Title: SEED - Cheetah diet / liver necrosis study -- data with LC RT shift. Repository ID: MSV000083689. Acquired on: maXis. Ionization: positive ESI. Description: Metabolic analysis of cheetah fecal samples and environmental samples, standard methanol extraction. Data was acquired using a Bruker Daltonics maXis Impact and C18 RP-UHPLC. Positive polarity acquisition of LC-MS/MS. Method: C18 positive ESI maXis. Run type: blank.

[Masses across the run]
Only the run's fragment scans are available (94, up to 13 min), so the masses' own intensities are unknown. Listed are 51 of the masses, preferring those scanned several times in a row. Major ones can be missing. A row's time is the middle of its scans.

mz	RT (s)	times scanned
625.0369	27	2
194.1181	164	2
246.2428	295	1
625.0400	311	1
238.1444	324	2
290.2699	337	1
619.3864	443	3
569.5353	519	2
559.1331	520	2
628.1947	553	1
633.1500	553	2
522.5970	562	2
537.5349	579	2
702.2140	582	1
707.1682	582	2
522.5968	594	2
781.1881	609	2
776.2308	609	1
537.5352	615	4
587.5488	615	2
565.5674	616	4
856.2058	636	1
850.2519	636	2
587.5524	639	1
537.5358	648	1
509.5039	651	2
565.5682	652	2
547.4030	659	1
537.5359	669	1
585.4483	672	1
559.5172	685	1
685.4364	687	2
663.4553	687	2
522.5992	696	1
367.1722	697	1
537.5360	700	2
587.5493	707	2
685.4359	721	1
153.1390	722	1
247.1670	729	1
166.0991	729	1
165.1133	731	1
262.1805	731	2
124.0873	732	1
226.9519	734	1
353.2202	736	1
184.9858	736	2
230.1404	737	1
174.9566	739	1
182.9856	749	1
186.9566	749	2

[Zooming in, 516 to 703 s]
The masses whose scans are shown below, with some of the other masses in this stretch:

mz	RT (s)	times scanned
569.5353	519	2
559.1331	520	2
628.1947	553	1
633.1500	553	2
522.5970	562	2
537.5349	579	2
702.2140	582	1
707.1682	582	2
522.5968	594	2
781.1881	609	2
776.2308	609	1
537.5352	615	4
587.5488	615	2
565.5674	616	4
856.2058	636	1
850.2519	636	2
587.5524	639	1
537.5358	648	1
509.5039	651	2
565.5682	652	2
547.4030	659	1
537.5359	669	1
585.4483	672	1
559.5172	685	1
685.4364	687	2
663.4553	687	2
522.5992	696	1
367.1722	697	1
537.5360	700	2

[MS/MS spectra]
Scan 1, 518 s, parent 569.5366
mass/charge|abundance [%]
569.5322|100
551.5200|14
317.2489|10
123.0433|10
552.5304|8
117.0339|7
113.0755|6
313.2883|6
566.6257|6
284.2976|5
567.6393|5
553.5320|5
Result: Likely inorganic or metal-containing ion. A better scan would help confirm this. (p = 0.55)

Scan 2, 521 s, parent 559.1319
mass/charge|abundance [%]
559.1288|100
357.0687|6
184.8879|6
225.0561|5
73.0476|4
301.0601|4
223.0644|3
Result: Likely siloxane background ion. A better scan would help confirm this. (p = 0.93)

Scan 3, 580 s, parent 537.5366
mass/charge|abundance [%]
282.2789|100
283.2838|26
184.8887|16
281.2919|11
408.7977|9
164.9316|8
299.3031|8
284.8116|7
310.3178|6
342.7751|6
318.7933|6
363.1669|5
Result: Tentatively N-[2-(hexadecanoylamino)ethyl]hexadecanamide, CCCCCCCCCCCCCCCC(=O)NCCNC(=O)CCCCCCCCCCCCCCC or a related isomer (C34H68N2O2, [M+H]+). (p = 0.53). Likely class: Fatty Acyls. A better scan would help confirm this.
Fragment ions: 282.2789 C18H36NO+

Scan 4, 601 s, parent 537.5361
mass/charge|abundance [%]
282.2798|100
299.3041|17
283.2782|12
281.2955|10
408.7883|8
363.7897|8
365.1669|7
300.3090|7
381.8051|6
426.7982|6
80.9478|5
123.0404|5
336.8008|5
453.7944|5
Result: Tentatively N-[2-(hexadecanoylamino)ethyl]hexadecanamide, CCCCCCCCCCCCCCCC(=O)NCCNC(=O)CCCCCCCCCCCCCCC or a related isomer (C34H68N2O2, [M+H]+). (p = 0.63). Likely class: Fatty Acyls.
Fragment ions: 281.2955 C18H37N2+ | 282.2798 C18H36NO+

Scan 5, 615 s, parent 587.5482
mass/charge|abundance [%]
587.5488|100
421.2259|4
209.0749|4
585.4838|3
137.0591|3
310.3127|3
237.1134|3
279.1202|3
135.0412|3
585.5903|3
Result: Composition C36H72N2NaO2+; not identified further. Another ion of the same compound would help confirm this.

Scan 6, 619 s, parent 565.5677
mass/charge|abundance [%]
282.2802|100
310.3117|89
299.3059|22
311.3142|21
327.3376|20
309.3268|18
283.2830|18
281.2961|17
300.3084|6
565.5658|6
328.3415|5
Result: [M+H]+ of C36H72N2O2; probably N-[2-(hexadecanoylamino)ethyl]octadecanamide, CCCCCCCCCCCCCCCCCC(=O)NCCNC(=O)CCCCCCCCCCCCCCC or a near isomer. (p = 0.73). Likely class: Fatty Acyls.
Fragment ions: 281.2961 C18H37N2+ | 282.2802 C18H36NO+ | 299.3059 C18H39N2O+ | 309.3268 C20H41N2+ | 310.3117 C20H40NO+ | 327.3376 C20H43N2O+ | 565.5658 C36H73N2O2+ precursor

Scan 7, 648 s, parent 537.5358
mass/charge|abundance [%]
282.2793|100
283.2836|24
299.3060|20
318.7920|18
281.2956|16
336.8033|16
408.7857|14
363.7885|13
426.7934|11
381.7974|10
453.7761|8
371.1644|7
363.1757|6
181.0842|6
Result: Tentatively N-[2-(hexadecanoylamino)ethyl]hexadecanamide, CCCCCCCCCCCCCCCC(=O)NCCNC(=O)CCCCCCCCCCCCCCC or a related isomer (C34H68N2O2, [M+H]+). (p = 0.62). Likely class: Fatty Acyls.
Fragment ions: 281.2956 C18H37N2+ | 282.2793 C18H36NO+ | 299.3060 C18H39N2O+

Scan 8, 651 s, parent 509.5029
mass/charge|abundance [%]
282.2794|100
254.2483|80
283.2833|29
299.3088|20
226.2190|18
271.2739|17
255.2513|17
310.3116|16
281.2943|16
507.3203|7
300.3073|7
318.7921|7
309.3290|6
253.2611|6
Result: Tentatively N-[2-(tetradecanoylamino)ethyl]hexadecanamide, CCCCCCCCCCCCCCCC(=O)NCCNC(=O)CCCCCCCCCCCCC or a related isomer (C32H64N2O2, [M+H]+). A better scan would help confirm this. (p = 0.53).
Fragment ions: 254.2483 C16H32NO+ | 271.2739 C16H35N2O+ | 281.2943 C18H37N2+ | 282.2794 C18H36NO+ | 310.3116 C20H40NO+ loss of C12H25NO

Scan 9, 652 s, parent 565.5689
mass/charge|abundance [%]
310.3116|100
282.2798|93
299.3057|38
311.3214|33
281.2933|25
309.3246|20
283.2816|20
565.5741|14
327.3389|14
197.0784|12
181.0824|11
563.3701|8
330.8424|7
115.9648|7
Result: Tentatively N-[2-(hexadecanoylamino)ethyl]octadecanamide, CCCCCCCCCCCCCCCCCC(=O)NCCNC(=O)CCCCCCCCCCCCCCC or a related isomer (C36H72N2O2, [M+H]+). A better scan would help confirm this. (p = 0.66).
Fragment ions: 282.2798 C18H36NO+ | 299.3057 C18H39N2O+ | 310.3116 C20H40NO+

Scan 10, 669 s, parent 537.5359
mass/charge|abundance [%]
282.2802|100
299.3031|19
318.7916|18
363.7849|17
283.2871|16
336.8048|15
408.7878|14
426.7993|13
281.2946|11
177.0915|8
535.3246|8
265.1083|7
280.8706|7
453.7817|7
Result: C34H69N2O2+; most likely C34H68N2O2 as [M+H]+. No structure assigned. (p = 0.83). Likely class: Fatty Acyls.
Fragment ions: 281.2946 C18H37N2+ | 282.2802 C18H36NO+
Structure candidates for C34H68N2O2 [M+H]+, most likely first: N-[2-(hexadecanoylamino)ethyl]hexadecanamide, CCCCCCCCCCCCCCCC(=O)NCCNC(=O)CCCCCCCCCCCCCCC, p=38% | 2-hexyl-N-[2-(2-hexyldecanoylamino)ethyl]decanamide, CCCCCCCCC(CCCCCC)C(=O)NCCNC(=O)C(CCCCCC)CCCCCCCC, p=5% | other, p=57%

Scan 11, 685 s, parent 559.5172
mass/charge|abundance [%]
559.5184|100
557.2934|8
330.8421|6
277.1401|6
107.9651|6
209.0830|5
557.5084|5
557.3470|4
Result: Tentative composition C34H68N2NaO2+. Another ion of the same compound would help confirm this.

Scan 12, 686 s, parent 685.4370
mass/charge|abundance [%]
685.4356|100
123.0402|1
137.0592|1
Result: Tentative composition C42H63NaO4P+. Another ion of the same compound would help confirm this.

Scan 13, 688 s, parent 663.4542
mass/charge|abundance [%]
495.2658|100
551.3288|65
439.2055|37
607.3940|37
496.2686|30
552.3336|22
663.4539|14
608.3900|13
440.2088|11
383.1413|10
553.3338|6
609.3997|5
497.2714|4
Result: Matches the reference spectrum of Tris(2,4-di-tert-butylphenyl)phosphate. Formula C42H63O4P, ion [M+H]+, structure CC(C)(C)c1ccc(OP(=O)(Oc2ccc(C(C)(C)C)cc2C(C)(C)C)Oc2ccc(C(C)(C)C)cc2C(C)(C)C)c(C(C)(C)C)c1. Compound class: Organic phosphoric acids and derivatives.
Fragment ions: 383.1413 C22H24O4P+ | 439.2055 C26H32O4P+ | 495.2658 C30H40O4P+ loss of C12H24 | 551.3288 C34H48O4P+ loss of C8H16 | 607.3940 C38H56O4P+ loss of C4H8 | 663.4539 C42H64O4P+ precursor

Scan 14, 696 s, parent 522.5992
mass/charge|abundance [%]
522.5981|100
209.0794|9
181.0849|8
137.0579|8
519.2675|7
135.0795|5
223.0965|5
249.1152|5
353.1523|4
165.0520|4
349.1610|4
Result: Tentative composition C36H76N+. A better scan would help confirm this.

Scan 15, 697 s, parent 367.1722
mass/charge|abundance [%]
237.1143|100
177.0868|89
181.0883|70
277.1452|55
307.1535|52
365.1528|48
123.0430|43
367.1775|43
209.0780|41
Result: Tentative composition C17H28NaO7+. A better scan would help confirm this.

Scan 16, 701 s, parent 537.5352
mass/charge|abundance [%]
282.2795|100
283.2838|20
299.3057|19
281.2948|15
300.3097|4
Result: Tentatively N-[2-(hexadecanoylamino)ethyl]hexadecanamide, CCCCCCCCCCCCCCCC(=O)NCCNC(=O)CCCCCCCCCCCCCCC or a related isomer (C34H68N2O2, [M+H]+). (p = 0.68). Likely class: Fatty Acyls.
Fragment ions: 281.2948 C18H37N2+ | 282.2795 C18H36NO+ | 299.3057 C18H39N2O+

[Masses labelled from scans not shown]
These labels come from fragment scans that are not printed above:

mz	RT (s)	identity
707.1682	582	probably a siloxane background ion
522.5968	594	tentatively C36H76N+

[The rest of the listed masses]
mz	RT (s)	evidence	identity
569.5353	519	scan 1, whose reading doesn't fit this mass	unlabelled
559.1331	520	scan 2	probably a siloxane background ion
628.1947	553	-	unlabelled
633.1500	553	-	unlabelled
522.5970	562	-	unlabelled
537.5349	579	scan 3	tentatively N-[2-(hexadecanoylamino)ethyl]hexadecanamide or an isomer, C34H68N2O2 [M+H]+, usually a lab contaminant
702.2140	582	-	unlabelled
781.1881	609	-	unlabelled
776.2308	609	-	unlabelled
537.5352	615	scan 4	tentatively N-[2-(hexadecanoylamino)ethyl]hexadecanamide or an isomer, C34H68N2O2 [M+H]+, usually a lab contaminant
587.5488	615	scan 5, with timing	probably [M+Na]+ of the molecule that gives 565.5674 (likely N-[2-(hexadecanoylamino)ethyl]octadecanamide or an isomer), usually a lab contaminant
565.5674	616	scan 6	likely N-[2-(hexadecanoylamino)ethyl]octadecanamide or an isomer, C36H72N2O2 [M+H]+, usually a lab contaminant
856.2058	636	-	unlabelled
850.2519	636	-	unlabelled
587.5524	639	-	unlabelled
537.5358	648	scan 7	tentatively N-[2-(hexadecanoylamino)ethyl]hexadecanamide or an isomer, C34H68N2O2 [M+H]+, usually a lab contaminant
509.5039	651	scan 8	tentatively N-[2-(tetradecanoylamino)ethyl]hexadecanamide or an isomer, C32H64N2O2 [M+H]+, usually a lab contaminant
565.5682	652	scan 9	tentatively N-[2-(hexadecanoylamino)ethyl]octadecanamide or an isomer, C36H72N2O2 [M+H]+, usually a lab contaminant
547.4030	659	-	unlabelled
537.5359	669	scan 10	probably C34H68N2O2 [M+H]+
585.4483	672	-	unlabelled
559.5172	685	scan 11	tentatively C34H68N2NaO2+
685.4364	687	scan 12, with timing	probably [M+Na]+ of the molecule that gives 663.4553 (putatively Tris(2,4-di-tert-butylphenyl)phosphate), usually a lab contaminant
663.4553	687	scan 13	putatively Tris(2,4-di-tert-butylphenyl)phosphate, C42H63O4P [M+H]+, usually a lab contaminant
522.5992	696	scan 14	tentatively C36H76N+
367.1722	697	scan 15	tentatively C17H28NaO7+
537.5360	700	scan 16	tentatively N-[2-(hexadecanoylamino)ethyl]hexadecanamide or an isomer, C34H68N2O2 [M+H]+, usually a lab contaminant

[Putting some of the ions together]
- At 616 s, 2 masses probably come from one molecule, likely N-[2-(hexadecanoylamino)ethyl]octadecanamide or an isomer (C36H72N2O2), usually a lab contaminant: 565.5674 [M+H]+ and 587.5488 [M+Na]+.
- At 687 s, 2 masses probably come from one molecule, putatively Tris(2,4-di-tert-butylphenyl)phosphate (C42H63O4P), usually a lab contaminant: 663.4553 [M+H]+ and 685.4364 [M+Na]+.